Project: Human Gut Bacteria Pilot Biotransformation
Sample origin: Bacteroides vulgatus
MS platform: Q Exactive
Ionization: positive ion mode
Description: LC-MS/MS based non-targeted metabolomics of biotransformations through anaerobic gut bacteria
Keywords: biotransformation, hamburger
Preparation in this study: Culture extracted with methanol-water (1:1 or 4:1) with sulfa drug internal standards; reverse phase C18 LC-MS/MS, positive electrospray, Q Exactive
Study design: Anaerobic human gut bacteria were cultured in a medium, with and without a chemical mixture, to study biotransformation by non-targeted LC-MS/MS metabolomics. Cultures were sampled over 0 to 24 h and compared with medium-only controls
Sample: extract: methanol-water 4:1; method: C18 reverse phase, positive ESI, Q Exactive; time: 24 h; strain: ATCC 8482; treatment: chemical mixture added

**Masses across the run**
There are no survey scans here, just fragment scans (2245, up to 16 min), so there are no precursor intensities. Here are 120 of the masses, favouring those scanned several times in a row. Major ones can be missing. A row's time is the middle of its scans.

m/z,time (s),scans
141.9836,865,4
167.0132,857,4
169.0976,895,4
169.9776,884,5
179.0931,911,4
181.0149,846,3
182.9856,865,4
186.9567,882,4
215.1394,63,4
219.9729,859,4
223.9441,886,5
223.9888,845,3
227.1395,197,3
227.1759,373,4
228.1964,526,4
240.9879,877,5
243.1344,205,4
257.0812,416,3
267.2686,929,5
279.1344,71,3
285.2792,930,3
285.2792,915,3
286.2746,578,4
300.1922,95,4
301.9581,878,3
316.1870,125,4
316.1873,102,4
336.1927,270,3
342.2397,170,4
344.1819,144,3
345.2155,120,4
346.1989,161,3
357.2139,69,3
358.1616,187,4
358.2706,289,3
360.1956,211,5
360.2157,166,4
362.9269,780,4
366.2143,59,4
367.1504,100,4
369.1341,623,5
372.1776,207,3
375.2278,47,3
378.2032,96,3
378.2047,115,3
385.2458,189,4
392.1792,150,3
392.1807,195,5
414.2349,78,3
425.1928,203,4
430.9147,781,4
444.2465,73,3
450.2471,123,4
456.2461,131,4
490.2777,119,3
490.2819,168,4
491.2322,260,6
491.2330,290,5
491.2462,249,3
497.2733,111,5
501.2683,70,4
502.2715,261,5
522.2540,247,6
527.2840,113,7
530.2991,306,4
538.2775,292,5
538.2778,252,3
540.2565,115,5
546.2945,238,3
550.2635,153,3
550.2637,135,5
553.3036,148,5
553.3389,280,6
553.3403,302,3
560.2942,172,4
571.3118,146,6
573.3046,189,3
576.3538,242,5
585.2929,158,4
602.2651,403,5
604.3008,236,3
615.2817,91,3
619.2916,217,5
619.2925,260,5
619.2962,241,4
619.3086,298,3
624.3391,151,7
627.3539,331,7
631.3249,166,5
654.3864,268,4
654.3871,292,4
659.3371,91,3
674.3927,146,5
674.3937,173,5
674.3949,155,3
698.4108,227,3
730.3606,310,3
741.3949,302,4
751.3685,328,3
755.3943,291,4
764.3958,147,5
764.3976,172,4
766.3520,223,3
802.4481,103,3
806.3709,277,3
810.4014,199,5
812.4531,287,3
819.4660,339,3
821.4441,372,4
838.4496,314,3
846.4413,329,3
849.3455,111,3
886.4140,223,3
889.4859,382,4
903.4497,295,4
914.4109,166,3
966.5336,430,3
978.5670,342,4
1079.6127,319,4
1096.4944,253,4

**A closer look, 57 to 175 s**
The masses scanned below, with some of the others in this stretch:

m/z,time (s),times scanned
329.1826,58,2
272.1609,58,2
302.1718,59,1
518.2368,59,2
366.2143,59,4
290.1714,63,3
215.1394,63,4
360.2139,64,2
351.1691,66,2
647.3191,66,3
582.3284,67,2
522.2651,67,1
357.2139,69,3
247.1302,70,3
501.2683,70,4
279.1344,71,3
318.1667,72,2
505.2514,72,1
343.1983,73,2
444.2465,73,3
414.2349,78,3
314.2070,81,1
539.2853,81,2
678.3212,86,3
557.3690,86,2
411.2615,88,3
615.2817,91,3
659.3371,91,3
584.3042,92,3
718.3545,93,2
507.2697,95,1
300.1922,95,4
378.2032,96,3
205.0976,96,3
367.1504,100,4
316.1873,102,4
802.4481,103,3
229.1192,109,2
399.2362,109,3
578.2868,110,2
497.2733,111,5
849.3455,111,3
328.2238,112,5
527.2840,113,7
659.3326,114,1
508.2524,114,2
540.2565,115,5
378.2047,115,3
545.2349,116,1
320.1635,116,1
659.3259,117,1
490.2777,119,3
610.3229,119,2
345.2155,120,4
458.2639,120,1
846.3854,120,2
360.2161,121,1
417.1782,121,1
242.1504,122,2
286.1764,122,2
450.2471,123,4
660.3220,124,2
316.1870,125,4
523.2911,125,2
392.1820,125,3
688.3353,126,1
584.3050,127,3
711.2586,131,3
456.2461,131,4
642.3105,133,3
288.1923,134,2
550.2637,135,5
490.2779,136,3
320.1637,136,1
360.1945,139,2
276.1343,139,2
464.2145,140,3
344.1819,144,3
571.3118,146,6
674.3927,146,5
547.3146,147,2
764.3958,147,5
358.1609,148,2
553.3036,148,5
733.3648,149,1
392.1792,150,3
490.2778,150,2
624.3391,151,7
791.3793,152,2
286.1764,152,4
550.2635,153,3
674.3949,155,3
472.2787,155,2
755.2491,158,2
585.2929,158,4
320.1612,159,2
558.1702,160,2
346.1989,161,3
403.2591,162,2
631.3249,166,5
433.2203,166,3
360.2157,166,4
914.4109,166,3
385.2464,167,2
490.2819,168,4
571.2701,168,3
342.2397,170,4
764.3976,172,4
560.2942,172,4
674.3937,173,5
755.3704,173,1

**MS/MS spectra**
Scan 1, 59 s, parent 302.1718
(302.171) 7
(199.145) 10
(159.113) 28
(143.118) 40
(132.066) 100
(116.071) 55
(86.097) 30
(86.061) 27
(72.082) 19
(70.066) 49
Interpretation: [M+H]+ of C13H23N3O5; a weak lead is Ser-Val-Pro, CC(C)C(NC(=O)C(N)CO)C(=O)N1CCCC1C(=O)O or something close to it. Estimated probability 0.64.
Fragment ions: 70.066 C4H8N+; 72.082 C4H10N+; 86.061 C4H8NO+; 86.097 C5H12N+; 116.071 C5H10NO2+; 132.066 C5H10NO3+; 143.118 C7H15N2O+; 159.113 C7H15N2O2+; 199.145 C10H19N2O2+; 302.171 C13H24N3O5+ precursor

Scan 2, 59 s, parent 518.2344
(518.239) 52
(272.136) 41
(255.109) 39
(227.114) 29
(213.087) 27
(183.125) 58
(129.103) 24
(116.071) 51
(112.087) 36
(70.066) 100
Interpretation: Low-mass fragments fit 129.103 C6H13N2O+, 116.071 C5H10NO2+, 112.087 C5H10N3+, 70.066 C4H8N+.

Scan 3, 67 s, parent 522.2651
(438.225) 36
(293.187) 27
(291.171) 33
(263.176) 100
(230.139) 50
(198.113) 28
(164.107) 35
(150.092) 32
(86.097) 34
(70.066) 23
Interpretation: Low-mass fragments fit 164.107 C10H14NO+, 150.092 C9H12NO+, 86.097 C5H12N+, 70.066 C4H8N+.

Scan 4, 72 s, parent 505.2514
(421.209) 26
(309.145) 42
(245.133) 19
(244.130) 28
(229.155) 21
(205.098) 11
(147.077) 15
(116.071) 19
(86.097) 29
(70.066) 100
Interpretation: Low-mass fragments fit 147.077 C5H11N2O3+, 116.071 C5H10NO2+, 86.097 C5H12N+.

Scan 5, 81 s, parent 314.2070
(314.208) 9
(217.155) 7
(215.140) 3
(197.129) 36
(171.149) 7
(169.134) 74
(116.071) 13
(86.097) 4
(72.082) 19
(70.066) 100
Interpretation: Likely Pro-Val-Val, CC(C)C(NC(=O)C(NC(=O)C1CCCN1)C(C)C)C(=O)O or a close isomer (C15H27N3O4, [M+H]+). Estimated probability 0.74.
Fragment ions: 70.066 C4H8N+; 72.082 C4H10N+; 116.071 C5H10NO2+; 169.134 C9H17N2O+; 171.149 C9H19N2O+; 197.129 C10H17N2O2+; 217.155 C10H21N2O3+ (loss of C5H7NO); 314.208 C15H28N3O4+ precursor

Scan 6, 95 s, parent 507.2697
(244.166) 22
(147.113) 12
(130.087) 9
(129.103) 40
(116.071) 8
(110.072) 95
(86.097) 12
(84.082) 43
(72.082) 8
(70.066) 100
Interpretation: Low-mass fragments fit 147.113 C6H15N2O2+, 130.087 C6H12NO2+, 129.103 C6H13N2O+, 116.071 C5H10NO2+, 110.072 C5H8N3+, 86.097 C5H12N+, 84.082 C5H10N+, 72.082 C4H10N+, 70.066 C4H8N+.

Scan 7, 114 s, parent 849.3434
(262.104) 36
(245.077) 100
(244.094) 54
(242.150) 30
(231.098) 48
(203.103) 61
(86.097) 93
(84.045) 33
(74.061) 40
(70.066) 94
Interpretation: Low-mass fragments fit 86.097 C5H12N+, 84.045 C4H6NO+, 74.061 C3H8NO+.

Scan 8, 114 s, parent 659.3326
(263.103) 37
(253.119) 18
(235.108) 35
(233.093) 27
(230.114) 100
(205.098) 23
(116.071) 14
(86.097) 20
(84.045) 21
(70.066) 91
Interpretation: Low-mass fragments fit 116.071 C5H10NO2+, 86.097 C5H12N+, 84.045 C4H6NO+.

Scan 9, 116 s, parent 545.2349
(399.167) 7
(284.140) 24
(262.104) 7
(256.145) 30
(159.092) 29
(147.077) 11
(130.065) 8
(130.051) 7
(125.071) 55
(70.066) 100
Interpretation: Likely formula C25H32N6O8 ([M+H]+, ion C25H33N6O8+). This scan alone may not settle the call. Estimated probability 0.83.
Fragment ions: 70.066 C4H8N+; 125.071 C6H9N2O+; 130.051 C5H8NO3+; 130.065 C9H8N+; 147.077 C5H11N2O3+; 159.092 C10H11N2+; 256.145 C15H18N3O+; 262.104 C9H16N3O6+; 284.140 C16H18N3O2+; 399.167 C20H23N4O5+
Structure candidates for C25H32N6O8 [M+H]+, most likely first: 0.17 NC(=O)CCC(NC(=O)C(CC(=O)O)NC(=O)C(Cc1c[nH]c2ccccc12)NC(=O)C1CCCN1)C(=O)O (in silico); 0.83 not listed

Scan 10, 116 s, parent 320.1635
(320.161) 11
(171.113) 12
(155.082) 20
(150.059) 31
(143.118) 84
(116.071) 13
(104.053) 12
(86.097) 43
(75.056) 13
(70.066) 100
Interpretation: Likely formula C16H21N3O4 ([M+H]+, ion C16H22N3O4+). Estimated probability 0.71.
Fragment ions: 70.066 C4H8N+; 75.056 C2H7N2O+; 86.097 C5H12N+; 116.071 C5H10NO2+; 143.118 C7H15N2O+; 155.082 C7H11N2O2+; 171.113 C8H15N2O2+; 320.161 C16H22N3O4+ precursor
Structure candidates for C16H21N3O4 [M+H]+, most likely first: 0.14 Pro-Gly-Phe, O=C(CNC(=O)C1CCCN1)NC(Cc1ccccc1)C(=O)O; 0.08 Phe-Pro-Gly, NC(Cc1ccccc1)C(=O)N1CCCC1C(=O)NCC(=O)O; 0.06 Gly-Pro-Phe, NCC(=O)N1CCCC1C(=O)NC(Cc1ccccc1)C(=O)O; 0.72 not listed

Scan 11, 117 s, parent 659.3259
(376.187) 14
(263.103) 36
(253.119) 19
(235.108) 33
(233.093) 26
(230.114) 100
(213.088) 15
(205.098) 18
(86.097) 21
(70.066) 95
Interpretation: Low-mass fragments fit 86.097 C5H12N+.

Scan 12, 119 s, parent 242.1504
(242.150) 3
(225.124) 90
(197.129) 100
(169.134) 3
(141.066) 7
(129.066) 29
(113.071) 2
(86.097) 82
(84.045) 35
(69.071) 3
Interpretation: [M+H]+ of C11H19N3O3; a weak lead is CC(C)CC1NC(=O)C(CCC(N)=O)NC1=O or something close to it. Estimated probability 0.64. Likely class: Carboxylic acids and derivatives.
Fragment ions: 84.045 C4H6NO+; 86.097 C5H12N+; 129.066 C5H9N2O2+; 141.066 C6H9N2O2+; 197.129 C10H17N2O2+ (loss of CH3NO); 225.124 C11H17N2O3+ (loss of NH3); 242.150 C11H20N3O3+ precursor

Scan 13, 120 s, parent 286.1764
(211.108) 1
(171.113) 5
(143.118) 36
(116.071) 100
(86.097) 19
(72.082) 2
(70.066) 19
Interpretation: [M+H]+ of C13H23N3O4; a weak lead is Ala-Val-Pro, CC(N)C(=O)NC(C(=O)N1CCCC1C(=O)O)C(C)C or something close to it. Estimated probability 0.52. Likely class: Carboxylic acids and derivatives.
Fragment ions: 70.066 C4H8N+; 86.097 C5H12N+; 116.071 C5H10NO2+; 143.118 C7H15N2O+; 171.113 C8H15N2O2+

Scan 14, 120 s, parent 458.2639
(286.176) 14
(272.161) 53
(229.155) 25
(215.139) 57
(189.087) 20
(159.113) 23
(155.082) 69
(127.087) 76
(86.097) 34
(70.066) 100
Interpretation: Tentative formulas, best first: C23H37N3NaO5+ 0.19. Low-mass fragments fit 159.113 C7H15N2O2+, 155.082 C7H11N2O2+, 127.087 C6H11N2O+, 86.097 C5H12N+, 70.066 C4H8N+.

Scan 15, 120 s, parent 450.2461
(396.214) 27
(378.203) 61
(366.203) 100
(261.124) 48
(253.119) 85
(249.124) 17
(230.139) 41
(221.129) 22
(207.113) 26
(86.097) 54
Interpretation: Likely magnesium adduct ion: MgC18H39N4O5Cl+. Estimated probability 0.74.

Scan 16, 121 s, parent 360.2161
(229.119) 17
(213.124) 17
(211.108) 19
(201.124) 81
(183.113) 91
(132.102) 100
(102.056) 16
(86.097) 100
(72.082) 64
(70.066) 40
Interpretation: Low-mass fragments fit 132.102 C6H14NO2+, 102.056 C4H8NO2+, 86.097 C5H12N+, 72.082 C4H10N+.

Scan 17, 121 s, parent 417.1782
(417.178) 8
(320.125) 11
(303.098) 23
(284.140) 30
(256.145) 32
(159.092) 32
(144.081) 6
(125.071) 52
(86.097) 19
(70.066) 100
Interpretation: Likely O=C(O)CC(NC(=O)C(Cc1c[nH]c2ccccc12)NC(=O)C1CCCN1)C(=O)O or a close isomer (C20H24N4O6, [M+H]+). Estimated probability 0.73.
Fragment ions: 70.066 C4H8N+; 86.097 C5H12N+; 125.071 C6H9N2O+; 144.081 C10H10N+; 159.092 C10H11N2+; 256.145 C15H18N3O+; 284.140 C16H18N3O2+; 303.098 C15H15N2O5+; 320.125 C15H18N3O5+ (loss of C5H7NO); 417.178 C20H25N4O6+ precursor

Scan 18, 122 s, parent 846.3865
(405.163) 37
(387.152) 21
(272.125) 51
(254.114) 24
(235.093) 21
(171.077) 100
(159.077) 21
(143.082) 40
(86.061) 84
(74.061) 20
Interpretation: Tentative composition C34H56N9O16+. Estimated probability 0.79.
Fragment ions: 74.061 C3H8NO+; 86.061 C4H8NO+; 143.082 C6H11N2O2+; 159.077 C6H11N2O3+; 171.077 C7H11N2O3+; 235.093 C8H15N2O6+; 254.114 C11H16N3O4+; 272.125 C11H18N3O5+

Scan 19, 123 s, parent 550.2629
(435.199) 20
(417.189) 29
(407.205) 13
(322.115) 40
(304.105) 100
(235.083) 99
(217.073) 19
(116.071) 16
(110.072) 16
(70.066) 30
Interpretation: Likely formula C24H35N7O8 ([M+H]+, ion C24H36N7O8+). Estimated probability 0.86.
Fragment ions: 70.066 C4H8N+; 110.072 C5H8N3+; 116.071 C5H10NO2+; 217.073 C10H9N4O2+; 235.083 C10H11N4O3+; 322.115 C13H16N5O5+; 407.205 C18H27N6O5+; 417.189 C19H25N6O5+; 435.199 C19H27N6O6+

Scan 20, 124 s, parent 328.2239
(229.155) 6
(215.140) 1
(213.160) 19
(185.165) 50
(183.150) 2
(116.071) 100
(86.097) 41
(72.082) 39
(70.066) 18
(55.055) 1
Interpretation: Likely formula C16H29N3O4 ([M+H]+, ion C16H30N3O4+). Estimated probability 0.99.
Fragment ions: 70.066 C4H8N+; 72.082 C4H10N+; 86.097 C5H12N+; 116.071 C5H10NO2+; 185.165 C10H21N2O+; 213.160 C11H21N2O2+; 229.155 C11H21N2O3+ (loss of C5H9NO)
Structure candidates for C16H29N3O4 [M+H]+, most likely first: 0.10 Ile-Val-Pro, CCC(C)C(N)C(=O)NC(C(=O)N1CCCC1C(=O)O)C(C)C; 0.08 Val-Ile-Pro, CCC(C)C(NC(=O)C(N)C(C)C)C(=O)N1CCCC1C(=O)O; 0.06 Leu-Val-Pro, CC(C)CC(N)C(=O)NC(C(=O)N1CCCC1C(=O)O)C(C)C; 0.04 Val-Leu-Pro, CC(C)CC(NC(=O)C(N)C(C)C)C(=O)N1CCCC1C(=O)O; 0.72 not listed

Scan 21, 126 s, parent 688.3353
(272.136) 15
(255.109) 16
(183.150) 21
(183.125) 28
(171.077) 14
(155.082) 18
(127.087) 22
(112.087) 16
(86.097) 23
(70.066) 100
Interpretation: Tentative composition C29H48N7O12+. The selected precursor is its M+2 isotope peak. Estimated probability 0.53.

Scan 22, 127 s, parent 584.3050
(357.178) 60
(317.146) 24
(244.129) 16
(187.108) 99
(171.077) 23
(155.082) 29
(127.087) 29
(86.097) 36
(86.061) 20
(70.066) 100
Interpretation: Likely formula C25H41N7O9 ([M+H]+, ion C25H42N7O9+). Estimated probability 0.81. Likely class: Polypeptides.
Fragment ions: 70.066 C4H8N+; 86.061 C4H8NO+; 86.097 C5H12N+; 127.087 C6H11N2O+; 155.082 C7H11N2O2+; 171.077 C7H11N2O3+; 187.108 C8H15N2O3+; 244.129 C10H18N3O4+; 317.146 C12H21N4O6+; 357.178 C15H25N4O6+

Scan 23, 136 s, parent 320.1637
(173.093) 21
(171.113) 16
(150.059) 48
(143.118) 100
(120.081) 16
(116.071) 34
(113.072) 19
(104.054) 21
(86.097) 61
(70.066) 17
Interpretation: Likely formula C13H25N3O4S ([M+H]+, ion C13H26N3O4S+). Estimated probability 0.98.
Fragment ions: 70.066 C4H8N+; 86.097 C5H12N+; 104.054 C4H10NS+; 113.072 C5H9N2O+; 116.071 C5H10NO2+; 120.081 C8H10N+; 143.118 C7H15N2O+; 150.059 C5H12NO2S+; 171.113 C8H15N2O2+; 173.093 C7H13N2O3+
Structure candidates for C13H25N3O4S [M+H]+, most likely first: 0.21 Gly-Leu-Met, CSCCC(NC(=O)C(CC(C)C)NC(=O)CN)C(=O)O; 0.04 Gly-Ile-Met, CCC(C)C(NC(=O)CN)C(=O)NC(CCSC)C(=O)O; 0.75 not listed

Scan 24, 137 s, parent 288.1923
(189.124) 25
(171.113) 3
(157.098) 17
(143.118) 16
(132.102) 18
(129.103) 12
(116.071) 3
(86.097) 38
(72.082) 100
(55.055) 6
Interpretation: Likely formula C13H25N3O4 ([M+H]+, ion C13H26N3O4+). Estimated probability 1.00.
Fragment ions: 55.055 C4H7+; 72.082 C4H10N+; 86.097 C5H12N+; 129.103 C6H13N2O+; 132.102 C6H14NO2+; 143.118 C7H15N2O+; 157.098 C7H13N2O2+; 189.124 C8H17N2O3+ (loss of C5H9NO)
Structure candidates for C13H25N3O4 [M+H]+, most likely first: 0.36 Val-Gly-Ile, CCC(C)C(NC(=O)CNC(=O)C(N)C(C)C)C(=O)O; 0.09 Val-Gly-Leu, CC(C)CC(NC(=O)CNC(=O)C(N)C(C)C)C(=O)O; 0.55 not listed

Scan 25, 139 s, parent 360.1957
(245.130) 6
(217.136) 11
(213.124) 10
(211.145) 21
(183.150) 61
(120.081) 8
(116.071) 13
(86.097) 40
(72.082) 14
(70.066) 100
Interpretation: Likely formula C16H29N3O4S ([M+H]+, ion C16H30N3O4S+). Estimated probability 0.98. Likely class: Carboxylic acids and derivatives.
Fragment ions: 70.066 C4H8N+; 72.082 C4H10N+; 86.097 C5H12N+; 116.071 C5H10NO2+; 120.081 C8H10N+; 183.150 C10H19N2O+; 211.145 C11H19N2O2+; 213.124 C10H17N2O3+; 245.130 C14H17N2O2+
Structure candidates for C16H29N3O4S [M+H]+, most likely first: 0.10 Ile-Met-Pro, CCC(C)C(N)C(=O)NC(CCSC)C(=O)N1CCCC1C(=O)O; 0.90 not listed

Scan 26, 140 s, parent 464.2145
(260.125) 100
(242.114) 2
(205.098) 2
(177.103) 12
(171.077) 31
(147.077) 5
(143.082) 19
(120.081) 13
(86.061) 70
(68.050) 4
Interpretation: Likely formula C21H29N5O7 ([M+H]+, ion C21H30N5O7+). Estimated probability 0.99.
Fragment ions: 86.061 C4H8NO+; 120.081 C8H10N+; 143.082 C6H11N2O2+; 147.077 C5H11N2O3+; 171.077 C7H11N2O3+; 177.103 C10H13N2O+; 260.125 C10H18N3O5+
Structure candidates for C21H29N5O7 [M+H]+, most likely first: 0.22 CC(NC(=O)CNC(=O)C1CC(O)CN1C(=O)C(Cc1ccccc1)NC(=O)CN)C(=O)O (in silico); 0.78 not listed

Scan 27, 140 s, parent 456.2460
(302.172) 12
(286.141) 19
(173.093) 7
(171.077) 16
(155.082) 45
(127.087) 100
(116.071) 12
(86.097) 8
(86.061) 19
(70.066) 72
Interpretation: Likely formula C20H33N5O7 ([M+H]+, ion C20H34N5O7+). Estimated probability 0.94.
Fragment ions: 70.066 C4H8N+; 86.061 C4H8NO+; 86.097 C5H12N+; 116.071 C5H10NO2+; 127.087 C6H11N2O+; 155.082 C7H11N2O2+; 171.077 C7H11N2O3+; 173.093 C7H13N2O3+; 286.141 C12H20N3O5+; 302.172 C13H24N3O5+
Structure candidates for C20H33N5O7 [M+H]+, most likely first: 0.09 CC(C)CC(NC(=O)CNC(=O)C1CC(O)CN1C(=O)C1CCCN1C(=O)CN)C(=O)O (in silico); 0.04 CCC(C)C(NC(=O)CNC(=O)C1CC(O)CN1C(=O)C1CCCN1C(=O)CN)C(=O)O (in silico); 0.87 not listed

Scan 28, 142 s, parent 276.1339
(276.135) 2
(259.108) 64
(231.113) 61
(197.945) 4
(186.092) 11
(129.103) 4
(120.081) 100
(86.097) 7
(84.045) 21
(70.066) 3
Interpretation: Composition C14H18N3O3+; not identified further. Estimated probability 1.00.
Fragment ions: 84.045 C4H6NO+; 86.097 C5H12N+; 120.081 C8H10N+; 186.092 C12H12NO+ (loss of C2H6N2O2); 231.113 C13H15N2O2+ (loss of CH3NO); 259.108 C14H15N2O3+ (loss of NH3); 276.135 C14H18N3O3+ precursor

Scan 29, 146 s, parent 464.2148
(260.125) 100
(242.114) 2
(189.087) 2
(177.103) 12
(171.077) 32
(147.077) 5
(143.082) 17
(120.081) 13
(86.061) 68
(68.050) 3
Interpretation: Likely formula C21H29N5O7 ([M+H]+, ion C21H30N5O7+). Estimated probability 0.99.
Fragment ions: 86.061 C4H8NO+; 120.081 C8H10N+; 143.082 C6H11N2O2+; 147.077 C5H11N2O3+; 171.077 C7H11N2O3+; 177.103 C10H13N2O+; 260.125 C10H18N3O5+
Structure candidates for C21H29N5O7 [M+H]+, most likely first: 0.22 CC(NC(=O)CNC(=O)C1CC(O)CN1C(=O)C(Cc1ccccc1)NC(=O)CN)C(=O)O (in silico); 0.78 not listed

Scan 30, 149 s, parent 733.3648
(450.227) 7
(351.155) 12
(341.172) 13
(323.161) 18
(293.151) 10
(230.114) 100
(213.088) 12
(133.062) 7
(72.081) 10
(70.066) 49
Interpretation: Low-mass fragments fit 72.081 C4H10N+, 70.066 C4H8N+.

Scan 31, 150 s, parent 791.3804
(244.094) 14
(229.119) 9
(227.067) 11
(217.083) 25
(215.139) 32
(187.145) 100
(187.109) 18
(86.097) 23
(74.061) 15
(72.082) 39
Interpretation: Composition C32H55N8O15+; not identified further. Estimated probability 0.92.
Fragment ions: 72.082 C4H10N+; 74.061 C3H8NO+; 86.097 C5H12N+; 187.109 C8H15N2O3+; 187.145 C9H19N2O2+; 215.139 C10H19N2O3+; 217.083 C8H13N2O5+; 227.067 C9H11N2O5+; 229.119 C10H17N2O4+; 244.094 C9H14N3O5+

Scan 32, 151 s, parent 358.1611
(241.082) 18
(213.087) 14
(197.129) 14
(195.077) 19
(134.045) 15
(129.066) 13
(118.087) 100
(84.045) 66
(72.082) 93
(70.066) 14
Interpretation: Composition C15H24N3O7+; not identified further. Estimated probability 0.99.
Fragment ions: 70.066 C4H8N+; 72.082 C4H10N+; 84.045 C4H6NO+; 118.087 C5H12NO2+; 129.066 C5H9N2O2+; 134.045 C4H8NO4+; 195.077 C9H11N2O3+; 197.129 C10H17N2O2+; 213.087 C9H13N2O4+; 241.082 C10H13N2O5+

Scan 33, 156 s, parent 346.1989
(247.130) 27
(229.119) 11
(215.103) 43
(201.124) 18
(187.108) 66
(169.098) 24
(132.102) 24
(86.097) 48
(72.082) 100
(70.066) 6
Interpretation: Likely formula C15H27N3O6 ([M+H]+, ion C15H28N3O6+). Estimated probability 1.00. Likely class: Polypeptides.
Fragment ions: 70.066 C4H8N+; 72.082 C4H10N+; 86.097 C5H12N+; 132.102 C6H14NO2+; 169.098 C8H13N2O2+; 187.108 C8H15N2O3+; 201.124 C9H17N2O3+; 215.103 C9H15N2O4+; 229.119 C10H17N2O4+; 247.130 C10H19N2O5+ (loss of C5H9NO)
Structure candidates for C15H27N3O6 [M+H]+, most likely first: 0.09 Val-Asp-Ile, CCC(C)C(NC(=O)C(CC(=O)O)NC(=O)C(N)C(C)C)C(=O)O; 0.07 Val-Asp-Leu, CC(C)CC(NC(=O)C(CC(=O)O)NC(=O)C(N)C(C)C)C(=O)O; 0.84 not listed

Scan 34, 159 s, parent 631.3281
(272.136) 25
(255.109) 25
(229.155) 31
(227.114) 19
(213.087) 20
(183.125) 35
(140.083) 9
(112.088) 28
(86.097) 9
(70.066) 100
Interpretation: Likely formula C26H46N8O8S ([M+H]+, ion C26H47N8O8S+). Estimated probability 0.93. Likely class: Polypeptides.
Fragment ions: 70.066 C4H8N+; 86.097 C5H12N+; 112.088 C5H10N3+; 140.083 C6H10N3O+; 183.125 C8H15N4O+; 229.155 C11H21N2O3+; 272.136 C10H18N5O4+
Structure candidates for C26H46N8O8S [M+H]+, most likely first: 0.11 CSCCC(NC(=O)C(CC(=O)O)NC(=O)C(N)CCCNC(=N)N)C(=O)N1CCCC1C(=O)NC(CC(C)C)C(=O)O (in silico); 0.89 not listed

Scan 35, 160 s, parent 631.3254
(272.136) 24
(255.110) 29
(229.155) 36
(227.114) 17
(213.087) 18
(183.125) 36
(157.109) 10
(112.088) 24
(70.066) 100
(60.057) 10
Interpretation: Composition C26H47N8O8S+; not identified further. Estimated probability 0.97.
Fragment ions: 70.066 C4H8N+; 112.088 C5H10N3+; 157.109 C6H13N4O+; 183.125 C8H15N4O+; 213.087 C9H13N2O4+; 229.155 C11H21N2O3+; 255.110 C10H15N4O4+; 272.136 C10H18N5O4+

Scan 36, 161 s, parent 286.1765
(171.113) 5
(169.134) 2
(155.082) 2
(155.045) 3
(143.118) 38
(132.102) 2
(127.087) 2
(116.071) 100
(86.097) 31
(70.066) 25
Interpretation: Composition C13H24N3O4+; not identified further. May be an in-source fragment. Estimated probability 1.00.
Fragment ions: 70.066 C4H8N+; 86.097 C5H12N+; 116.071 C5H10NO2+; 143.118 C7H15N2O+; 171.113 C8H15N2O2+

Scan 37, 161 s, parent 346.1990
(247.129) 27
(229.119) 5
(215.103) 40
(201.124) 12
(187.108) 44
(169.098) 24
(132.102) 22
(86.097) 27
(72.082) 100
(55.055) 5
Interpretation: Likely formula C15H27N3O6 ([M+H]+, ion C15H28N3O6+). Estimated probability 1.00.
Fragment ions: 55.055 C4H7+; 72.082 C4H10N+; 86.097 C5H12N+; 132.102 C6H14NO2+; 169.098 C8H13N2O2+; 187.108 C8H15N2O3+; 201.124 C9H17N2O3+; 215.103 C9H15N2O4+; 229.119 C10H17N2O4+; 247.129 C10H19N2O5+ (loss of C5H9NO)
Structure candidates for C15H27N3O6 [M+H]+, most likely first: 0.09 Val-Asp-Ile, CCC(C)C(NC(=O)C(CC(=O)O)NC(=O)C(N)C(C)C)C(=O)O; 0.07 Val-Asp-Leu, CC(C)CC(NC(=O)C(CC(=O)O)NC(=O)C(N)C(C)C)C(=O)O; 0.84 not listed

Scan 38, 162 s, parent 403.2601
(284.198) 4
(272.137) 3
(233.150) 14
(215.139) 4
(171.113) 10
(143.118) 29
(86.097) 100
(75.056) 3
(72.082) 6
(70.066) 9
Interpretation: Ion C23H35N2O4+; neutral C23H34N2O4, RDBE 8; structure open.
Fragment ions: 70.066 C4H8N+; 72.082 C4H10N+; 86.097 C5H12N+; 143.118 C7H15N2O+; 171.113 C8H15N2O2+; 215.139 C10H19N2O3+; 233.150 C10H21N2O4+

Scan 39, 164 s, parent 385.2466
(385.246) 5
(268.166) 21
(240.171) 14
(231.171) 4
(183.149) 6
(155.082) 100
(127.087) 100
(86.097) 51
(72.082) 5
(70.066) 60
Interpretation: Likely formula C18H32N4O5 ([M+H]+, ion C18H33N4O5+). Estimated probability 1.00. Likely class: Polypeptides.
Fragment ions: 70.066 C4H8N+; 72.082 C4H10N+; 86.097 C5H12N+; 127.087 C6H11N2O+; 155.082 C7H11N2O2+; 183.149 C10H19N2O+; 231.171 C11H23N2O3+; 240.171 C12H22N3O2+; 268.166 C13H22N3O3+; 385.246 C18H33N4O5+ precursor
Structure candidates for C18H32N4O5 [M+H]+, most likely first: 0.13 CCC(C)C(NC(=O)C1CCCN1C(=O)CN)C(=O)NC(C(=O)O)C(C)C (in silico); 0.03 CC(C)CC(NC(=O)C1CCCN1C(=O)CN)C(=O)NC(C(=O)O)C(C)C (in silico); 0.84 not listed

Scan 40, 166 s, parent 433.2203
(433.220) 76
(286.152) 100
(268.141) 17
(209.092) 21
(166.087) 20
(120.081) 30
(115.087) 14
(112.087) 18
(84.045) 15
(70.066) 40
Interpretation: Likely formula C20H28N6O5 ([M+H]+, ion C20H29N6O5+). Estimated probability 0.96. Likely class: Polypeptides.
Fragment ions: 70.066 C4H8N+; 84.045 C4H6NO+; 112.087 C5H10N3+; 115.087 C5H11N2O+; 120.081 C8H10N+; 166.087 C9H12NO2+; 209.092 C10H13N2O3+; 268.141 C11H18N5O3+; 286.152 C11H20N5O4+; 433.220 C20H29N6O5+ precursor
Structure candidates, most likely first: 0.14 N=C(N)NCCCC(NC(=O)C1CCC(=O)N1)C(=O)NC(Cc1ccccc1)C(=O)O as [M+H]+ (in silico); 0.04 Glu-Arg-Phe, NC(N)=NCCCC(NC(=O)C(N)CCC(=O)O)C(=O)NC(Cc1ccccc1)C(=O)O as [M+H-H2O]+; 0.82 not listed

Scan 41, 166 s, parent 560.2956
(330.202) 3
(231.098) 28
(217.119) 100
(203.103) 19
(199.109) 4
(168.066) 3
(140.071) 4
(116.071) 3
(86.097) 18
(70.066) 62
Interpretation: Likely formula C24H41N5O10 ([M+H]+, ion C24H42N5O10+). Estimated probability 0.99.
Fragment ions: 70.066 C4H8N+; 86.097 C5H12N+; 203.103 C8H15N2O4+; 217.119 C9H17N2O4+; 231.098 C9H15N2O5+
Structure candidates for C24H41N5O10 [M+H]+, most likely first: 0.20 CCC(C)C(NC(=O)C(CCC(=O)O)NC(=O)C(N)C(C)O)C(=O)N1CCCC1C(=O)NC(C(=O)O)C(C)O (in silico); 0.80 not listed

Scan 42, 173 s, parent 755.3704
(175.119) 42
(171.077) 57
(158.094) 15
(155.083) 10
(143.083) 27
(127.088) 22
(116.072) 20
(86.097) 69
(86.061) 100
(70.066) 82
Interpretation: Low-mass fragments fit 171.077 C7H11N2O3+, 86.097 C5H12N+, 86.061 C4H8NO+, 70.066 C4H8N+.

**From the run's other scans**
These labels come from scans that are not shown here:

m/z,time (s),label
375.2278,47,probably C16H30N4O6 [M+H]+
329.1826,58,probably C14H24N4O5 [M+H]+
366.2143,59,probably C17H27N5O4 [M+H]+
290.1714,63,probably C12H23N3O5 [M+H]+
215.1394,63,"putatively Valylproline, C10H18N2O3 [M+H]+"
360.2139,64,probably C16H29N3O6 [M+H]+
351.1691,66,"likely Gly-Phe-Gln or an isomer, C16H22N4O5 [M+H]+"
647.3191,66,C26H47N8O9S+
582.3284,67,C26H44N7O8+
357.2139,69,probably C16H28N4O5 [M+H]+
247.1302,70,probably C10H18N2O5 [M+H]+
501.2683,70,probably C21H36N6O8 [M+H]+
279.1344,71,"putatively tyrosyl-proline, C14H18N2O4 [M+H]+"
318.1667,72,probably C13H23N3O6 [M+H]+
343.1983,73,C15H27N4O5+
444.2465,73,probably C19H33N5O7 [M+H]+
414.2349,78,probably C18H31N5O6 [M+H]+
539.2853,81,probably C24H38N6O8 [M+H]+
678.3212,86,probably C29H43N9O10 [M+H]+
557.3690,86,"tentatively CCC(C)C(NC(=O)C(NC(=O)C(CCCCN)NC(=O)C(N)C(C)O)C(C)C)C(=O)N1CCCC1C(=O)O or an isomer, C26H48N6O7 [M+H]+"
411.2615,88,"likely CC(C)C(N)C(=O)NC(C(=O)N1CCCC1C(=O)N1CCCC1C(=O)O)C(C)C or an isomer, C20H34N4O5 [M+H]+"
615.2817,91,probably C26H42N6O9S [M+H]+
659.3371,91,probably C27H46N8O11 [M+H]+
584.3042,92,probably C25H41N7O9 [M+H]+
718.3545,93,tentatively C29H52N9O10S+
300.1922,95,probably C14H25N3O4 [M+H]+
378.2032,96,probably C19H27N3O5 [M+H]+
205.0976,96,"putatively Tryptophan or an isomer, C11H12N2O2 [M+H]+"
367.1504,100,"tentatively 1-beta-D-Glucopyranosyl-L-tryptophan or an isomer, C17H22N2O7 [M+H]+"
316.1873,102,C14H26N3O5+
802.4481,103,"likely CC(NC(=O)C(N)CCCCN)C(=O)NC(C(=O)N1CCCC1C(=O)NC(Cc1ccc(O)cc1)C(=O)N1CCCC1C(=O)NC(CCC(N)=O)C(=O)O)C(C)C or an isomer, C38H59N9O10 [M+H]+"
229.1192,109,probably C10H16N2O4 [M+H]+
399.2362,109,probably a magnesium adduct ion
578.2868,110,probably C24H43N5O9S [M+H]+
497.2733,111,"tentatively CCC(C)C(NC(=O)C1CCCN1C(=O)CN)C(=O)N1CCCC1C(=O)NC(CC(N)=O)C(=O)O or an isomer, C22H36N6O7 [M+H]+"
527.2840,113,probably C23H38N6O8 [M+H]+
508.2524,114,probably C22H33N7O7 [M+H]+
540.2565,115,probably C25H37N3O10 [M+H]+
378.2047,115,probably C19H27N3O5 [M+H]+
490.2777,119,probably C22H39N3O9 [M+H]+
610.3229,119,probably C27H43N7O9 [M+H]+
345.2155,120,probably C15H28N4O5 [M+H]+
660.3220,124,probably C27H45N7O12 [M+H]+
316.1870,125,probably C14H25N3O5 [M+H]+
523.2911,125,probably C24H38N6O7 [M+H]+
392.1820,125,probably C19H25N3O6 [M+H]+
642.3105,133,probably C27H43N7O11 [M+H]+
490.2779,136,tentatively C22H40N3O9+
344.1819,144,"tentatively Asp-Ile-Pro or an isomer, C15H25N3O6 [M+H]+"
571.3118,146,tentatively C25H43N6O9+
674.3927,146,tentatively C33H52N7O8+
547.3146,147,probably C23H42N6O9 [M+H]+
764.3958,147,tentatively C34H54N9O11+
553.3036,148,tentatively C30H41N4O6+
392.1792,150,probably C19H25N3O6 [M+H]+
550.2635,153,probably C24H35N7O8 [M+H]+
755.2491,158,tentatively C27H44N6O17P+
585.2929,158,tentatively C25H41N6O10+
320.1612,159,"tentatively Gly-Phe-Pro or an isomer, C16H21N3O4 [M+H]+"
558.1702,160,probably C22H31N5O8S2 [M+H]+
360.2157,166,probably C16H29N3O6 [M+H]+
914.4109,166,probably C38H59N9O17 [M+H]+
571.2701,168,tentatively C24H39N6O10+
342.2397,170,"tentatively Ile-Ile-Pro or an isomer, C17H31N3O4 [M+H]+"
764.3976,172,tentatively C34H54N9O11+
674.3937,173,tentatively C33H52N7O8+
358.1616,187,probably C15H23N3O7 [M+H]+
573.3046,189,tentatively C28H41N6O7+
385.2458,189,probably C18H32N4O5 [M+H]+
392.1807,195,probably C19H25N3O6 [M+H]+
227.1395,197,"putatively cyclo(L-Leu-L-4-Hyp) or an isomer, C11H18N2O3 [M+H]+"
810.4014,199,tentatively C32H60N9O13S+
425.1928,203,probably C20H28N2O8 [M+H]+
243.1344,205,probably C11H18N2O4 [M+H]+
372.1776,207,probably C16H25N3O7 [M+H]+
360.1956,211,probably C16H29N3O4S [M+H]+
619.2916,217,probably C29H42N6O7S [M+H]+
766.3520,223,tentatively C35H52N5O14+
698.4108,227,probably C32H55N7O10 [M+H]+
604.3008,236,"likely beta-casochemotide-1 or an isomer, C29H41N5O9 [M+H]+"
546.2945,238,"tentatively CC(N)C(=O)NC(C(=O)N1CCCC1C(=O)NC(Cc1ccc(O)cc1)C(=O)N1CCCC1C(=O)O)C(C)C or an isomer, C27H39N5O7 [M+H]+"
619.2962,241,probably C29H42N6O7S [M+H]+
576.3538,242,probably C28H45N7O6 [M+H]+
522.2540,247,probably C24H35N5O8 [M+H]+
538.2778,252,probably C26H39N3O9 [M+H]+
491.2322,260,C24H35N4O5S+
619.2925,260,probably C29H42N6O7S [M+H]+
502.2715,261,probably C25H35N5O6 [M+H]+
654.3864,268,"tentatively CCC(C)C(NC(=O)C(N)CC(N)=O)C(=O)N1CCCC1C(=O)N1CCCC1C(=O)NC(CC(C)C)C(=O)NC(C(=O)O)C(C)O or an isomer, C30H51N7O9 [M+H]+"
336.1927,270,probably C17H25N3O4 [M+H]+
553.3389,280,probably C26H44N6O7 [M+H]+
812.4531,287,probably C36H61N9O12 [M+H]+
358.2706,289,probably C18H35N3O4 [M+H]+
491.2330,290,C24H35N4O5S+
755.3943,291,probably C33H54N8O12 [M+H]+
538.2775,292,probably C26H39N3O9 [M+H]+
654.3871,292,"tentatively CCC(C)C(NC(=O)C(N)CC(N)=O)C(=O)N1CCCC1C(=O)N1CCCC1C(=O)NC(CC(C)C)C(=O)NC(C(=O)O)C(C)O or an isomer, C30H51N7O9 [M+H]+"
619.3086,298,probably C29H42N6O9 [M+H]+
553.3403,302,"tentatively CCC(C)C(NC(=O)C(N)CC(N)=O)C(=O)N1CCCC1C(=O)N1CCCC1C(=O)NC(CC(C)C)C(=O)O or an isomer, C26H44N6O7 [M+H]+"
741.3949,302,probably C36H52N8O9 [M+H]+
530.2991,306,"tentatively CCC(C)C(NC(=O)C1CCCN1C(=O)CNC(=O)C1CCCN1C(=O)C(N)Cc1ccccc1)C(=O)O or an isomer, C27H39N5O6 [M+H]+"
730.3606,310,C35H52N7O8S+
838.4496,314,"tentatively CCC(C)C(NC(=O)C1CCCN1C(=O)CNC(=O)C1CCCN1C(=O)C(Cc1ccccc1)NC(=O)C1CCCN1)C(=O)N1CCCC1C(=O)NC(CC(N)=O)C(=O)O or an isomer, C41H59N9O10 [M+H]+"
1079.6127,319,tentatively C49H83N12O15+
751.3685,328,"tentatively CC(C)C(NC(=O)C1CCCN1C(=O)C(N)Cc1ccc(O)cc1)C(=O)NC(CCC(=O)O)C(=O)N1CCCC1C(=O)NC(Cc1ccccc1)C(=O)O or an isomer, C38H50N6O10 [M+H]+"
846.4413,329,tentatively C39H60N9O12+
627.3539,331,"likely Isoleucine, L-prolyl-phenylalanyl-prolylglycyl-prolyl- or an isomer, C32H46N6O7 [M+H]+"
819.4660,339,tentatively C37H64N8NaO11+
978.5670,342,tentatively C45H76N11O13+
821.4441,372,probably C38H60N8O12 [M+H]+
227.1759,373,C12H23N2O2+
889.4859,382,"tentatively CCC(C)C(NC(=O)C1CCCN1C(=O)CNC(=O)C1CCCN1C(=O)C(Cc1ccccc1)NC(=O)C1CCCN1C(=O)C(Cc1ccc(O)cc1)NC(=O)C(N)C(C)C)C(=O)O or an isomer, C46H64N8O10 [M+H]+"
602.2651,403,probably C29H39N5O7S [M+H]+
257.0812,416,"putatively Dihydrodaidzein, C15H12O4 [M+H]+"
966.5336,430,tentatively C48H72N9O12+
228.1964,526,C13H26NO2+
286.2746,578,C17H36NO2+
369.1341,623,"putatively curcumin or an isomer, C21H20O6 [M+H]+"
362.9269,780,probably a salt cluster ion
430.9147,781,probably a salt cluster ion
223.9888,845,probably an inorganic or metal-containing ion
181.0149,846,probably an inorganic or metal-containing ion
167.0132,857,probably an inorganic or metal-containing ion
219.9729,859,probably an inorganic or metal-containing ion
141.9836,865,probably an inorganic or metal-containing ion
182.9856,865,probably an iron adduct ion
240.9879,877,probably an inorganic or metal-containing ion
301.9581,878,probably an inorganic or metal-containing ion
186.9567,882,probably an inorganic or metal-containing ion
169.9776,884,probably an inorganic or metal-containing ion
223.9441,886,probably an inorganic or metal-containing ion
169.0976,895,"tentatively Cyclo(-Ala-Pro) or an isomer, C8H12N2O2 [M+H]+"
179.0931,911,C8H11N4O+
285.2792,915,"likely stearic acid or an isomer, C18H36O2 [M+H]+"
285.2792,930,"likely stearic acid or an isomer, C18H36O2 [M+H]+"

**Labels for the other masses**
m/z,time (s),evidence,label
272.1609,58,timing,probably [M+H-H2O]+ of the molecule that gives 290.1714 (C12H23N3O5)
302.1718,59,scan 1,"tentatively Ser-Val-Pro or an isomer, C13H23N3O5 [M+H]+"
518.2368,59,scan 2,not assigned
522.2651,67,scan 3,not assigned
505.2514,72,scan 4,not assigned
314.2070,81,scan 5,"likely Pro-Val-Val or an isomer, C15H27N3O4 [M+H]+"
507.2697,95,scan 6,not assigned
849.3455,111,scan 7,not assigned
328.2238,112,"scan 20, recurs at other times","probably C16H29N3O4 [M+H]+ (perhaps background, or a peak's tail)"
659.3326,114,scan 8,not assigned
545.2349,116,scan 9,probably C25H32N6O8 [M+H]+
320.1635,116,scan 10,probably C16H21N3O4 [M+H]+
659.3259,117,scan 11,not assigned
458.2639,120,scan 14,not assigned
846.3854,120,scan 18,tentatively C34H56N9O16+
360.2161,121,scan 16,not assigned
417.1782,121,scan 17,"likely O=C(O)CC(NC(=O)C(Cc1c[nH]c2ccccc12)NC(=O)C1CCCN1)C(=O)O or an isomer, C20H24N4O6 [M+H]+"
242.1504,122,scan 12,"tentatively CC(C)CC1NC(=O)C(CCC(N)=O)NC1=O or an isomer, C11H19N3O3 [M+H]+"
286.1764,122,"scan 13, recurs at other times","tentatively Ala-Val-Pro or an isomer, C13H23N3O4 [M+H]+ (perhaps background, or a peak's tail)"
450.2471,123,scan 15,probably a magnesium adduct ion
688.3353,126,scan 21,perhaps an isotope peak of C29H48N7O12+
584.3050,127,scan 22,probably C25H41N7O9 [M+H]+
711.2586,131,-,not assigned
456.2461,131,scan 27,probably C20H33N5O7 [M+H]+
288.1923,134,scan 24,probably C13H25N3O4 [M+H]+
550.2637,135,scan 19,probably C24H35N7O8 [M+H]+
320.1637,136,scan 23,probably C13H25N3O4S [M+H]+
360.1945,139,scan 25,probably C16H29N3O4S [M+H]+
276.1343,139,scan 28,C14H18N3O3+
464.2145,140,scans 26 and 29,probably C21H29N5O7 [M+H]+
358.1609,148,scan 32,C15H24N3O7+
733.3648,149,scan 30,not assigned
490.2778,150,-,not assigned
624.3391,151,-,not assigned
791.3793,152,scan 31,C32H55N8O15+
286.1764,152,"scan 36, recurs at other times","C13H24N3O4+ (perhaps background, or a peak's tail)"
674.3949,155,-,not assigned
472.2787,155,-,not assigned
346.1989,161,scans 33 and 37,probably C15H27N3O6 [M+H]+
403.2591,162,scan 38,C23H35N2O4+
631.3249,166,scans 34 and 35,probably C26H46N8O8S [M+H]+
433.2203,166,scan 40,probably C20H28N6O5 [M+H]+
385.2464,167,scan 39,probably C18H32N4O5 [M+H]+
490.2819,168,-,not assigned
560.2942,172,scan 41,probably C24H41N5O10 [M+H]+
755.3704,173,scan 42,not assigned
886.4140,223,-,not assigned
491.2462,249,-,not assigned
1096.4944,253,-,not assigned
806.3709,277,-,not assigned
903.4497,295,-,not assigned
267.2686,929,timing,probably [M+H-H2O]+ of the molecule that gives 285.2792 (likely stearic acid or an isomer)

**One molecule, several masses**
- At 63 s, 2 masses probably come from one molecule, C12H23N3O5: 290.1714 [M+H]+ and 272.1609 [M+H-H2O]+.
- At 930 s, 2 masses probably come from one molecule, likely stearic acid or an isomer (C18H36O2): 285.2792 [M+H]+ and 267.2686 [M+H-H2O]+.